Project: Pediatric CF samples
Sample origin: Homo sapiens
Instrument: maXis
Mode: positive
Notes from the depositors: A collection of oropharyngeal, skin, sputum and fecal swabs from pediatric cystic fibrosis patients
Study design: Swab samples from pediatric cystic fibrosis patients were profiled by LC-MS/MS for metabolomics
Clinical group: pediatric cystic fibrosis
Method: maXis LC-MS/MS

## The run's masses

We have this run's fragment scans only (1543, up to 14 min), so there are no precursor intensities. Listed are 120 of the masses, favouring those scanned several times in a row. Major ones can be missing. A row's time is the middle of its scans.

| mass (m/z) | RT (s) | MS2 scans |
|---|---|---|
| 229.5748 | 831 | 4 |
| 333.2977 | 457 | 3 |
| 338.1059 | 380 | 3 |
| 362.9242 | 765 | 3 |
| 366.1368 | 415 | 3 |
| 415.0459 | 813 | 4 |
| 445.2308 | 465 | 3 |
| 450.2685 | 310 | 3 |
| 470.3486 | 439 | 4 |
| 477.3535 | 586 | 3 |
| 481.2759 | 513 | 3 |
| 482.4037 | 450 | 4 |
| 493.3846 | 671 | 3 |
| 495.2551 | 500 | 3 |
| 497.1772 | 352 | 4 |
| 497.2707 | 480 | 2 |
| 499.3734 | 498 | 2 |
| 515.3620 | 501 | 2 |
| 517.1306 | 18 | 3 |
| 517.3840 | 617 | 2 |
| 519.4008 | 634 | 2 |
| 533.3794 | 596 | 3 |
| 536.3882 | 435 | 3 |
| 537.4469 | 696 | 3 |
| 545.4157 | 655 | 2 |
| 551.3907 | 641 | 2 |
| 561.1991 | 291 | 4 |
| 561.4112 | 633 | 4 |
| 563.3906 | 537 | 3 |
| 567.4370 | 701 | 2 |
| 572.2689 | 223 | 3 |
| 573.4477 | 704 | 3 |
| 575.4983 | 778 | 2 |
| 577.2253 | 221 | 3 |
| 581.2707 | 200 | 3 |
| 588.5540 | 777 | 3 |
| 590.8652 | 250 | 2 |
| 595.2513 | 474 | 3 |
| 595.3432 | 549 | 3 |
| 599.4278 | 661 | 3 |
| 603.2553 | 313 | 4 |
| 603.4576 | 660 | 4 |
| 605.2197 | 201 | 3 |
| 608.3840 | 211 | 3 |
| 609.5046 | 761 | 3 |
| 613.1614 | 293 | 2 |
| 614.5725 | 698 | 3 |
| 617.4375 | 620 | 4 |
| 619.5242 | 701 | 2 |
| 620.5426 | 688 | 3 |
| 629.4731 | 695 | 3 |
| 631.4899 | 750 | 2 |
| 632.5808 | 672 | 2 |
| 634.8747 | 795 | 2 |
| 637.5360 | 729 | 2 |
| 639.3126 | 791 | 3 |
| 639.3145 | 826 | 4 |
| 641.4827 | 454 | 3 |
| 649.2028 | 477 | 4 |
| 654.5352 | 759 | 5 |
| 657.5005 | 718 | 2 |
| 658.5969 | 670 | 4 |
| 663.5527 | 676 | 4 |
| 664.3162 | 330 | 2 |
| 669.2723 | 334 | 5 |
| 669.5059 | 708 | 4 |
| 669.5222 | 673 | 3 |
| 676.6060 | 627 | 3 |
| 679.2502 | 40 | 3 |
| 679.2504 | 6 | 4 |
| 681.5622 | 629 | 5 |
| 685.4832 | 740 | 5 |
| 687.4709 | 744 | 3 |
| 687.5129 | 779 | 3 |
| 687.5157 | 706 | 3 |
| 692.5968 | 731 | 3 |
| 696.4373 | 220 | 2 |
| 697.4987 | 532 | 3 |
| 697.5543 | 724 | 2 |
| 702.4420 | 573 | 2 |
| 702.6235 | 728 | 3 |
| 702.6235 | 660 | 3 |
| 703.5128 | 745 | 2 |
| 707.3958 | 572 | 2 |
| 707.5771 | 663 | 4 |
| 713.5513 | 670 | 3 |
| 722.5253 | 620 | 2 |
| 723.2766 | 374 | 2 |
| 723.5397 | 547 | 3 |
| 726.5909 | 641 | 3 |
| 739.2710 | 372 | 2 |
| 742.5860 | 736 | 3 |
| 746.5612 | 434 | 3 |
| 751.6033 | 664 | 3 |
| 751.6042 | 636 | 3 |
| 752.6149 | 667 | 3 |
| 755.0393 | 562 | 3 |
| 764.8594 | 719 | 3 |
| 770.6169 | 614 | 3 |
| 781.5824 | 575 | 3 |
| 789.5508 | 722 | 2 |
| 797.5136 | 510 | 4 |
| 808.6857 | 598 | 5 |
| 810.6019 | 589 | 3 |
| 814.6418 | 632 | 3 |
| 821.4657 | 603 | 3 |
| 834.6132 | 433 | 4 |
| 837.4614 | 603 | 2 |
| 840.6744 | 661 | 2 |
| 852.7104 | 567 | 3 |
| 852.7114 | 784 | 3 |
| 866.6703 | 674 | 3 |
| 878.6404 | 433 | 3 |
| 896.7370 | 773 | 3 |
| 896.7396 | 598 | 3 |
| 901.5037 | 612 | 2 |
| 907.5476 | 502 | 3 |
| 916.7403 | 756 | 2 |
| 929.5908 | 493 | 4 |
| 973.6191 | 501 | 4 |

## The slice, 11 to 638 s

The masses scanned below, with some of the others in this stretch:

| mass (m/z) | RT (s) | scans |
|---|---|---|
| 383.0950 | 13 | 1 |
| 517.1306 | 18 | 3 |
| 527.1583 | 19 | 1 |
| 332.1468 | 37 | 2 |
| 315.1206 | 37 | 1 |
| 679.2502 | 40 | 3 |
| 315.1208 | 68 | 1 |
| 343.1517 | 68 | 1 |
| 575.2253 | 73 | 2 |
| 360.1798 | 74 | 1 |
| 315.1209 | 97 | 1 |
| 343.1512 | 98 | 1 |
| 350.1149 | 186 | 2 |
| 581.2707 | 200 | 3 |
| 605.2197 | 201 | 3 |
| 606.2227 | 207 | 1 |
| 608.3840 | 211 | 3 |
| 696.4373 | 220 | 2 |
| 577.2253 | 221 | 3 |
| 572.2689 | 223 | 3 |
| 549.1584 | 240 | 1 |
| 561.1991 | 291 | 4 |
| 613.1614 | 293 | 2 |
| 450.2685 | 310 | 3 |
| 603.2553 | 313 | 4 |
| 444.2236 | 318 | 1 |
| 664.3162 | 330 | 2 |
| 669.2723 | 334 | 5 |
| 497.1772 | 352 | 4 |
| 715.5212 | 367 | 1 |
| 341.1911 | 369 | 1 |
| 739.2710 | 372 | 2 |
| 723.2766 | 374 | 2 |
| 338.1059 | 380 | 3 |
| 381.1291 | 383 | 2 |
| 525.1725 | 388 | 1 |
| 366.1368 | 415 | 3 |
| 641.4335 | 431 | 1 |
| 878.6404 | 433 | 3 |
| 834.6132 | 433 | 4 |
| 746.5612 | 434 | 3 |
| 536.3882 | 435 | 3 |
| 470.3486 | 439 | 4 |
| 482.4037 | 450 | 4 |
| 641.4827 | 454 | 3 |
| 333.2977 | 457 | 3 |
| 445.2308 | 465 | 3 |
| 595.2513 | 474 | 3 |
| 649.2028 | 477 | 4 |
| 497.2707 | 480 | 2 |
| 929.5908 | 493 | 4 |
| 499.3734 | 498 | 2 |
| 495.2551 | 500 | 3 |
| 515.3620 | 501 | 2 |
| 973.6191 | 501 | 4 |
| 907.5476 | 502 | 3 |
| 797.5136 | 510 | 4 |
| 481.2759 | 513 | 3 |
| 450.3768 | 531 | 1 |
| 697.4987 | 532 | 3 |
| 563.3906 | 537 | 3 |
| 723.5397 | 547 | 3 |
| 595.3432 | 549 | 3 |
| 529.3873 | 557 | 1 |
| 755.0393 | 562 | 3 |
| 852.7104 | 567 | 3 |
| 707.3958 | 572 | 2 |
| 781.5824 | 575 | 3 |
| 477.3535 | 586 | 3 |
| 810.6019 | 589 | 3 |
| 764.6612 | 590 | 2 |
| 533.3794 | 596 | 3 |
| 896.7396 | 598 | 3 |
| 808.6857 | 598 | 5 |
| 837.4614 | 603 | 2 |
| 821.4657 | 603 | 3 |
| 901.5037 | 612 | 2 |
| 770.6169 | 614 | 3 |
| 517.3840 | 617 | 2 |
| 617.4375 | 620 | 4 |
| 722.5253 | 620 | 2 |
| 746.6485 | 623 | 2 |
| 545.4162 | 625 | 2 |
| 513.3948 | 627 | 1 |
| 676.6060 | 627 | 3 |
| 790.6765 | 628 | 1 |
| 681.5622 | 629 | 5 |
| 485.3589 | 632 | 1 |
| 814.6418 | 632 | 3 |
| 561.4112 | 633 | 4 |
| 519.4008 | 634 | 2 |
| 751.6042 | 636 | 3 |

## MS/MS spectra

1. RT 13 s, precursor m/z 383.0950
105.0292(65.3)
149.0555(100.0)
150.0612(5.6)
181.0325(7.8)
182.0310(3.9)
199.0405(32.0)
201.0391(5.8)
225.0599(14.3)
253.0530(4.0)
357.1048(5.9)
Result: Tentative formulas, best first: C11H20N4O9P+ 0.13. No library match.

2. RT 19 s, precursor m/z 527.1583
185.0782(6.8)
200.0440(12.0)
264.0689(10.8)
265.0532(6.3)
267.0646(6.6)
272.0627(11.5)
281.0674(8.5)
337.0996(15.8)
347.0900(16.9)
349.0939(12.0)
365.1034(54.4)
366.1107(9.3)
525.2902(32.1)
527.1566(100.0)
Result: Ion formula probably C18H32NaO16+.

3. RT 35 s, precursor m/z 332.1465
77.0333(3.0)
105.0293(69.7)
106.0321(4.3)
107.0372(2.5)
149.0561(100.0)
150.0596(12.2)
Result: Ion formula probably C18H22NO5+. This ion alone may not settle the call. Some main peaks are unassigned, so the spectrum may be mixed.

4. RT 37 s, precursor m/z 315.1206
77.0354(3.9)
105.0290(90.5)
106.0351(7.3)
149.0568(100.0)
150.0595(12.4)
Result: Composition C18H19O5+; not identified further. A better scan would help confirm this. Some main peaks are unassigned, so the spectrum may be mixed.

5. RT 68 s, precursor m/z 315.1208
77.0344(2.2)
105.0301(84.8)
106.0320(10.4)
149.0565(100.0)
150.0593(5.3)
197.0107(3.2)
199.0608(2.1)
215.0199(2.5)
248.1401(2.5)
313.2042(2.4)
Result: Composition C18H19O5+; not identified further. A better scan would help confirm this. Some main peaks are unassigned, so the spectrum may be mixed.

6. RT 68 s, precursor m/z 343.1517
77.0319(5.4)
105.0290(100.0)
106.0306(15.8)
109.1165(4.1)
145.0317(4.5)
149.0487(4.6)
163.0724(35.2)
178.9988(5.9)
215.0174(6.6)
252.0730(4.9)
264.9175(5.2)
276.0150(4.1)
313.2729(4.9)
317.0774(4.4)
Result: Composition C20H23O5+; not identified further. Some main peaks are unassigned, so the spectrum may be mixed.

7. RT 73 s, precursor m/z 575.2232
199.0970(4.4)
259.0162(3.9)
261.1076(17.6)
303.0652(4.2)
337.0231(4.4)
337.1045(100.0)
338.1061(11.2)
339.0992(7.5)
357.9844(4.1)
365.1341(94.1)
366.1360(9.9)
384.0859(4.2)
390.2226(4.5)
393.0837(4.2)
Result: Ion C31H36NaO9+, likely [M+Na]+ of C31H36O9; structure open. A better scan would help confirm this.
Fragment ions: m/z 261.1076 C13H18NaO4+ | m/z 303.0652 C19H11O4+ | m/z 339.0992 C21H16NaO3+ | m/z 365.1341 C20H22NaO5+

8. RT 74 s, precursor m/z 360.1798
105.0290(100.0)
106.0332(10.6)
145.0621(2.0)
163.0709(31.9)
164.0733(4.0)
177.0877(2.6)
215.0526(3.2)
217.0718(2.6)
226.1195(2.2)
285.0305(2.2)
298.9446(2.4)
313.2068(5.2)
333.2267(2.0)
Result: Composition C20H26NO5+; not identified further. A better scan would help confirm this. Some main peaks are unassigned, so the spectrum may be mixed.

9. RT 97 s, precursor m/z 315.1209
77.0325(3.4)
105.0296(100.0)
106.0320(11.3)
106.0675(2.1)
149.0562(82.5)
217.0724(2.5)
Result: Ion formula probably C18H19O5+. A better scan would help confirm this. Some main peaks are unassigned, so the spectrum may be mixed.

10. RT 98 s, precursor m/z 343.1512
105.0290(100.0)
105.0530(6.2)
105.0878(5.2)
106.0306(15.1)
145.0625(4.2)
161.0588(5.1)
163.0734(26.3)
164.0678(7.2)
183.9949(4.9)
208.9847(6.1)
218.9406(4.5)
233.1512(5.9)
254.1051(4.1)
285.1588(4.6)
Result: Composition C20H23O5+; not identified further. Some main peaks are unassigned, so the spectrum may be mixed.

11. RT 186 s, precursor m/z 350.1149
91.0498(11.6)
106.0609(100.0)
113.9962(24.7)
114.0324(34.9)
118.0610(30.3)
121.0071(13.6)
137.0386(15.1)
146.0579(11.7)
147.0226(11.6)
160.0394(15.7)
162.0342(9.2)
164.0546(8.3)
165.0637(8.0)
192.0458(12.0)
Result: Ampicillin, CC1(C)SC2C(NC(=O)C(N)c3ccccc3)C(=O)N2C1C(=O)O or a close isomer (C16H19N3O4S, [M+H]+).
Fragment ions: m/z 91.0498 C2H7N2O2+ | m/z 118.0610 C3H8N3O2+ | m/z 121.0071 C2H5N2O2S+ | m/z 160.0394 C9H6NO2+

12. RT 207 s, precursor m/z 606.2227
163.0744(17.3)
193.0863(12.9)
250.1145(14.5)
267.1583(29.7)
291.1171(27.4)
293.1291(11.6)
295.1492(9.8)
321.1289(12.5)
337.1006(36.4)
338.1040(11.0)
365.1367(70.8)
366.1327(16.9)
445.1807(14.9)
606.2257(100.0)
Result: [M+Na]+ of C28H38O13; a weak lead is Lyoniresinol 9'-glucoside, COc1cc(C2c3c(cc(OC)c(O)c3OC)CC(CO)C2COC2OC(CO)C(O)C(O)C2O)cc(OC)c1O or something close to it. The selected precursor is its M+1 isotope peak.

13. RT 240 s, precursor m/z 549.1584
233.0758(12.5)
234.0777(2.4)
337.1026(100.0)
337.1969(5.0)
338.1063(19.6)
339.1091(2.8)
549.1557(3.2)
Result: Ion C24H30NaO13+, likely [M+Na]+ of C24H30O13; structure open. This ion alone may not settle the call.
Fragment ions: m/z 337.1026 C18H18NaO5+ | m/z 549.1557 C24H30NaO13+ (precursor)

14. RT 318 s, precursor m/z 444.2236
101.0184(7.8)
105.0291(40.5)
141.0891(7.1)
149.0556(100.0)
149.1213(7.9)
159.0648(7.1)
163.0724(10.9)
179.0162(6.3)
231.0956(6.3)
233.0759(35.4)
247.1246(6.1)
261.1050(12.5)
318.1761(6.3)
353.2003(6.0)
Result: Ion formula probably C21H34NO9+. A better scan would help confirm this. Some main peaks are unassigned, so the spectrum may be mixed.

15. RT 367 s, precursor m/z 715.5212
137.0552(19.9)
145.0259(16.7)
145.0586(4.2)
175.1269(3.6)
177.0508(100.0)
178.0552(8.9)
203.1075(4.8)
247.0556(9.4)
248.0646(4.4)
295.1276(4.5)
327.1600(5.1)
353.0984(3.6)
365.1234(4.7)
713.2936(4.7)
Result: Ion formula probably C36H75O13+. This ion alone may not settle the call. Some main peaks are unassigned, so the spectrum may be mixed.

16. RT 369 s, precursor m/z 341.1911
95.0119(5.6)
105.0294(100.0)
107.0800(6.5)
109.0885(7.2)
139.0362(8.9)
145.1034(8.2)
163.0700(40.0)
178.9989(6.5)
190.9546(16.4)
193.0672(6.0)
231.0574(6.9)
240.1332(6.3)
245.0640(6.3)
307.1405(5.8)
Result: Low-mass fragments fit 95.0119 C5H3O2+. Formula: undetermined. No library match.

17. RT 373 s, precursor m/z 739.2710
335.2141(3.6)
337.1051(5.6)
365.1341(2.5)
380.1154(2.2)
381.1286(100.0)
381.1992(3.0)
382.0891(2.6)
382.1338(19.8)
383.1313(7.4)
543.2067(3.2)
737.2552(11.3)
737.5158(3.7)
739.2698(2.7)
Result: Composition C40H44NaO12+; not identified further.
Fragment ions: m/z 381.1286 C20H22NaO6+ | m/z 739.2698 C40H44NaO12+ (precursor)

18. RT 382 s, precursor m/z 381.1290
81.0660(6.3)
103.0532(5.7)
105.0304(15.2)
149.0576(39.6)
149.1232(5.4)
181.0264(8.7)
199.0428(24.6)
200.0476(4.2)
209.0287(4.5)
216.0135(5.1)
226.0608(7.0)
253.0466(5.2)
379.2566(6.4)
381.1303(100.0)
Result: Composition C20H22NaO6+; not identified further.
Possible structures for C20H22O6 [M+Na]+ (probability): Triethylene glycol dibenzoate, O=C(OCCOCCOCCOC(=O)c1ccccc1)c1ccccc1 0.19 | not listed 0.81
Fragment ions: m/z 103.0532 C8H7+ | m/z 105.0304 C5H6NaO+ | m/z 149.0576 C7H10NaO2+ | m/z 181.0264 C10H6NaO2+ | m/z 226.0608 C14H10O3+• | m/z 253.0466 C13H10NaO4+ | m/z 381.1303 C20H22NaO6+ (precursor)

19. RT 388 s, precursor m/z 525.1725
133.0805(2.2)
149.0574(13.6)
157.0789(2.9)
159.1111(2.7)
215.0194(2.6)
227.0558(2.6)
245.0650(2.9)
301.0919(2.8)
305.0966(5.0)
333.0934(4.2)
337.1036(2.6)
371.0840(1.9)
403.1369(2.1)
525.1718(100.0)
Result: Ion C26H30NaO10+, likely [M+Na]+ of C26H30O10; structure open. This ion alone may not settle the call.
Fragment ions: m/z 149.0574 C7H10NaO2+ | m/z 245.0650 C10H13O7+ | m/z 301.0919 C13H17O8+ | m/z 305.0966 C23H13O+ | m/z 333.0934 C15H18NaO7+ | m/z 337.1036 C18H18NaO5+ | m/z 525.1718 C26H30NaO10+ (precursor)

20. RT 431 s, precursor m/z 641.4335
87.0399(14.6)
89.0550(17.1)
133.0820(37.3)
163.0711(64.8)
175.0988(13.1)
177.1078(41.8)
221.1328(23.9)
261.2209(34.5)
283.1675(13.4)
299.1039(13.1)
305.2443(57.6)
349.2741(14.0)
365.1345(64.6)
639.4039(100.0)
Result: Formula: undetermined. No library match.

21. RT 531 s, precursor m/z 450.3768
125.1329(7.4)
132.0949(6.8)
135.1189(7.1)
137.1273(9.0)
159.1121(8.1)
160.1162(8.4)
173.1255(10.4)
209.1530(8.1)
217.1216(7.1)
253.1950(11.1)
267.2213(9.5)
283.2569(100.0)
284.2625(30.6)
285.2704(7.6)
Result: Ion formula probably C24H52NO6+. Some main peaks are unassigned, so the spectrum may be mixed.

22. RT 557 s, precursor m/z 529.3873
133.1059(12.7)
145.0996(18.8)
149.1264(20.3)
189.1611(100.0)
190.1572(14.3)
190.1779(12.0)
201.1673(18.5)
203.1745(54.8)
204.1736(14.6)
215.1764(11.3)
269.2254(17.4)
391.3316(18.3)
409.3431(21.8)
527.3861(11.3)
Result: Composition C33H53O5+; not identified further. Some main peaks are unassigned, so the spectrum may be mixed.

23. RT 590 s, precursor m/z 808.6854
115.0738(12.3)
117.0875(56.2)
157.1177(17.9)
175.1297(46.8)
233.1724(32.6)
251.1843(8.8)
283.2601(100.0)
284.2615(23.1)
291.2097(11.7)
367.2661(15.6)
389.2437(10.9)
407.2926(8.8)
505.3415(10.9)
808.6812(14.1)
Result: Ion formula probably C45H94NO10+. A better scan would help confirm this. Some main peaks are unassigned, so the spectrum may be mixed.

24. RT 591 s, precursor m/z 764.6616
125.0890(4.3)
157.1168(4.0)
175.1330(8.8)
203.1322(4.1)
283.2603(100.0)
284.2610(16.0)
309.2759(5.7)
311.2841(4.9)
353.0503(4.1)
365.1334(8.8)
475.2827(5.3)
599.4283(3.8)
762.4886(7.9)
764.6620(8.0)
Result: Ion formula probably C43H90NO9+. A better scan would help confirm this. Some main peaks are unassigned, so the spectrum may be mixed.

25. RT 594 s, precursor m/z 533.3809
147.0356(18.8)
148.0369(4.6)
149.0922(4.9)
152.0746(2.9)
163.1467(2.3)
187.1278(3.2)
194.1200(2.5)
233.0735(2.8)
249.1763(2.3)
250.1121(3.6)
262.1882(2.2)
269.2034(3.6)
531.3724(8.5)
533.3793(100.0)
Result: Ion formula probably C30H54NaO6+. This ion alone may not settle the call.

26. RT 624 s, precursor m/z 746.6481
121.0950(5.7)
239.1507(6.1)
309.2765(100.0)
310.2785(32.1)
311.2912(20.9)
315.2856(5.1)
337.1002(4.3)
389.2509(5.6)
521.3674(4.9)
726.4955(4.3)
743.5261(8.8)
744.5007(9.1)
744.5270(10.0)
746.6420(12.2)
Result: Ion formula probably C43H88NO8+. This ion alone may not settle the call.
Fragment ions: m/z 309.2765 C20H37O2+ | m/z 389.2509 C20H37O7+ | m/z 746.6420 C43H88NO8+ (precursor)

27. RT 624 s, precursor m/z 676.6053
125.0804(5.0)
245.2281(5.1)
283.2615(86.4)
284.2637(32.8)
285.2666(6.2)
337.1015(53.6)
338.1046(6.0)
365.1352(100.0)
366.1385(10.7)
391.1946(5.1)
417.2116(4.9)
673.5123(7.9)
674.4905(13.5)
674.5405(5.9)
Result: Ion formula probably C39H82NO7+.

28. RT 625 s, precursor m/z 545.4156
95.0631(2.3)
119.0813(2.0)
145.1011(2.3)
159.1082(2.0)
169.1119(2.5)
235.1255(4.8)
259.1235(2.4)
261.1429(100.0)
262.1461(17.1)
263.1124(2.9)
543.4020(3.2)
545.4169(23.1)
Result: Ion formula probably C32H58NaO5+. A better scan would help confirm this. Some main peaks are unassigned, so the spectrum may be mixed.

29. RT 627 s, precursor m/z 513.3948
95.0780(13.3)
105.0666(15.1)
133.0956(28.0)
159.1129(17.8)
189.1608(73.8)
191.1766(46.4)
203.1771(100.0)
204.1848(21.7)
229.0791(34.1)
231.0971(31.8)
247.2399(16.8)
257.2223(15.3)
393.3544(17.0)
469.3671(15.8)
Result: Ion formula probably C33H53O4+. A better scan would help confirm this. Some main peaks are unassigned, so the spectrum may be mixed.

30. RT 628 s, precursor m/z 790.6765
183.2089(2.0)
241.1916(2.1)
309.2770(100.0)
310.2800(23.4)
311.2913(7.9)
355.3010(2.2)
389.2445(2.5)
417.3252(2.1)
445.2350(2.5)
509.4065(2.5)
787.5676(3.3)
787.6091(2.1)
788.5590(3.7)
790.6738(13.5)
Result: Ion formula probably C45H92NO9+.
Possible structures for C45H88O9 [M+NH4]+ (probability): CCCCCCCCC=CCCCCCCCC(=O)OCCOCCOCCOCCOCCOCCOCCOCCCCCCCCCCCCC (in silico) 0.13 | not listed 0.87
Fragment ions: m/z 309.2770 C20H37O2+ | m/z 790.6738 C45H92NO9+ (precursor)

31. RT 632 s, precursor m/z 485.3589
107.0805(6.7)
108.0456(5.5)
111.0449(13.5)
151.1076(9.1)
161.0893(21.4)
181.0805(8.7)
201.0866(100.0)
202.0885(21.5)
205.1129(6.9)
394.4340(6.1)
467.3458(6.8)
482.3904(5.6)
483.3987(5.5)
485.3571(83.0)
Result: Composition C29H50NaO4+; not identified further. This ion alone may not settle the call. Some main peaks are unassigned, so the spectrum may be mixed.

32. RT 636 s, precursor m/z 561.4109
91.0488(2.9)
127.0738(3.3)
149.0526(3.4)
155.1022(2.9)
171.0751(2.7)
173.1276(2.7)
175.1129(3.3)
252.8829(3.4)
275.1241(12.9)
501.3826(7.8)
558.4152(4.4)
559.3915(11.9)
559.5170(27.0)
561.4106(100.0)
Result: Ion formula probably C34H57O6+. A better scan would help confirm this.

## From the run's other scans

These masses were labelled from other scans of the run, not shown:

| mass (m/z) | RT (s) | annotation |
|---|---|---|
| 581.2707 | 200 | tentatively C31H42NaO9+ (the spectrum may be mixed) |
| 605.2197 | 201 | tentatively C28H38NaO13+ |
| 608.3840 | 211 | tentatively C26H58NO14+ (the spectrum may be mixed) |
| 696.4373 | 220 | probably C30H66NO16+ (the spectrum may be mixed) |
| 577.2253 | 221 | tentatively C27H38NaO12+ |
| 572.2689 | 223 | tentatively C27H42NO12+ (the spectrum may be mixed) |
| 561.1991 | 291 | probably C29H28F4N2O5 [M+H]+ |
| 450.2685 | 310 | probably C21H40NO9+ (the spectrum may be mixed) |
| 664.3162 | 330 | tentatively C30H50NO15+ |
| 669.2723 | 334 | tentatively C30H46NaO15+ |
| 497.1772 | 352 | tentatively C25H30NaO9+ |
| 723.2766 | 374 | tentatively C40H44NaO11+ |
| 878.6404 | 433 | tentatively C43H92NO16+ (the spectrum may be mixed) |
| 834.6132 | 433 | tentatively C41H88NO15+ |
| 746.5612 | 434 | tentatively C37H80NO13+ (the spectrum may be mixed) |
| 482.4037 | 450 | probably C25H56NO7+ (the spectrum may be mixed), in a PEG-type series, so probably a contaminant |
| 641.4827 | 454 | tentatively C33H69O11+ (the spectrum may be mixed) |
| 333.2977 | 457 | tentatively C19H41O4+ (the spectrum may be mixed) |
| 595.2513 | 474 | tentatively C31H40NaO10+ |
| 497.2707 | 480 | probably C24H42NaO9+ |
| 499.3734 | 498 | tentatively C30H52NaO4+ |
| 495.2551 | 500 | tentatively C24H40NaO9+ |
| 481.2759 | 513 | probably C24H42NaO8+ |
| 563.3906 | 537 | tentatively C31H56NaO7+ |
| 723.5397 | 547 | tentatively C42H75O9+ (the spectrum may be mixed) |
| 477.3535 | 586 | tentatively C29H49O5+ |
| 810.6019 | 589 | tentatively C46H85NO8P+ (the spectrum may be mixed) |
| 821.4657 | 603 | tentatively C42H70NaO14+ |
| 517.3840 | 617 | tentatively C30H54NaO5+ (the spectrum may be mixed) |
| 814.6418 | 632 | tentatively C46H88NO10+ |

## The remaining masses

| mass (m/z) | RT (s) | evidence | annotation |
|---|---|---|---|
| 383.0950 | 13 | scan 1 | unlabelled |
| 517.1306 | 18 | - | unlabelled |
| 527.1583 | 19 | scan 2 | tentatively C18H32NaO16+ |
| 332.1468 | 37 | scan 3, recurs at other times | tentatively C18H22NO5+ (the spectrum may be mixed) (perhaps background, or a peak's tail) |
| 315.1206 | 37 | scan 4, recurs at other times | probably C18H19O5+ (the spectrum may be mixed) (perhaps background, or a peak's tail) |
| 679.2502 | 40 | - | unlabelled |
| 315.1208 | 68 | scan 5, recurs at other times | probably C18H19O5+ (the spectrum may be mixed) (perhaps background, or a peak's tail) |
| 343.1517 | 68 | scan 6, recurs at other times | probably C20H23O5+ (the spectrum may be mixed) (perhaps background, or a peak's tail) |
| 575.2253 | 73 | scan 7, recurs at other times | probably C31H36O9 [M+Na]+ (perhaps background, or a peak's tail) |
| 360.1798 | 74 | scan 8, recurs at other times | probably C20H26NO5+ (the spectrum may be mixed) (perhaps background, or a peak's tail) |
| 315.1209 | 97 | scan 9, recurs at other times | tentatively C18H19O5+ (the spectrum may be mixed) (perhaps background, or a peak's tail) |
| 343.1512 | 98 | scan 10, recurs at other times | probably C20H23O5+ (the spectrum may be mixed) (perhaps background, or a peak's tail) |
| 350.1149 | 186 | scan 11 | Ampicillin or an isomer, C16H19N3O4S [M+H]+ |
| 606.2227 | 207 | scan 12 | perhaps an isotope peak of C28H38NaO13+ |
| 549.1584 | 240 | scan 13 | probably C24H30O13 [M+Na]+ |
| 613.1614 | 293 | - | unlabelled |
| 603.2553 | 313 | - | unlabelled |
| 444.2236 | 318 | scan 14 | tentatively C21H34NO9+ (the spectrum may be mixed) |
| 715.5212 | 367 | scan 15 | tentatively C36H75O13+ (the spectrum may be mixed) |
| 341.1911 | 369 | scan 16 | unlabelled |
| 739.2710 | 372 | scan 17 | C40H44NaO12+ |
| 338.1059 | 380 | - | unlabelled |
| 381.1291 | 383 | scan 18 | C20H22NaO6+ |
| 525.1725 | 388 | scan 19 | probably C26H30O10 [M+Na]+ |
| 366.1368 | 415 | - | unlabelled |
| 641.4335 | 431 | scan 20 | unlabelled |
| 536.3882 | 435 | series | probably a PEG-type polymer or detergent, one of a series 44.026 Da apart in neutral mass |
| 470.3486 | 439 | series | probably a PEG-type polymer or detergent, one of a series 44.026 Da apart in neutral mass |
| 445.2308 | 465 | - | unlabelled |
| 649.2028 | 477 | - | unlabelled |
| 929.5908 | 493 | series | probably a PEG-type polymer or detergent, one of a series 44.026 Da apart in neutral mass |
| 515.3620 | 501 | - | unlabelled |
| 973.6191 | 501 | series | probably a PEG-type polymer or detergent, one of a series 44.026 Da apart in neutral mass |
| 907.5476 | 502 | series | probably a PEG-type polymer or detergent, one of a series 44.026 Da apart in neutral mass |
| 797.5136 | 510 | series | probably a PEG-type polymer or detergent, one of a series 44.026 Da apart in neutral mass |
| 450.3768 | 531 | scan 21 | tentatively C24H52NO6+ (the spectrum may be mixed) |
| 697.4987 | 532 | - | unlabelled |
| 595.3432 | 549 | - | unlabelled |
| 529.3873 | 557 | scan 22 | probably C33H53O5+ (the spectrum may be mixed) |
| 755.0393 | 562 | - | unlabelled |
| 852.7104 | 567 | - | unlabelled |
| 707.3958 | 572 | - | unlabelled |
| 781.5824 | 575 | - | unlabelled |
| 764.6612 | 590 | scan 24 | tentatively C43H90NO9+ (the spectrum may be mixed) |
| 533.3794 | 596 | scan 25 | tentatively C30H54NaO6+ |
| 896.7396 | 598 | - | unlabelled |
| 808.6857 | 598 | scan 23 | tentatively C45H94NO10+ (the spectrum may be mixed) |
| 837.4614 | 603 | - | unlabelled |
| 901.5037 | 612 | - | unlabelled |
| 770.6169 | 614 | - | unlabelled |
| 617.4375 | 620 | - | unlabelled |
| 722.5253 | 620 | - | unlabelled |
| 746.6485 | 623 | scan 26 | tentatively C43H88NO8+ |
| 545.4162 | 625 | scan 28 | tentatively C32H58NaO5+ (the spectrum may be mixed) |
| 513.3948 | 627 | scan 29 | tentatively C33H53O4+ (the spectrum may be mixed) |
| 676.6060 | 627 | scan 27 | tentatively C39H82NO7+ |
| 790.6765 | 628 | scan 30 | tentatively C45H92NO9+ |
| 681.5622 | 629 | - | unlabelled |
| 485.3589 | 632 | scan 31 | probably C29H50NaO4+ (the spectrum may be mixed) |
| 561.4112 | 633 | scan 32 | tentatively C34H57O6+ |
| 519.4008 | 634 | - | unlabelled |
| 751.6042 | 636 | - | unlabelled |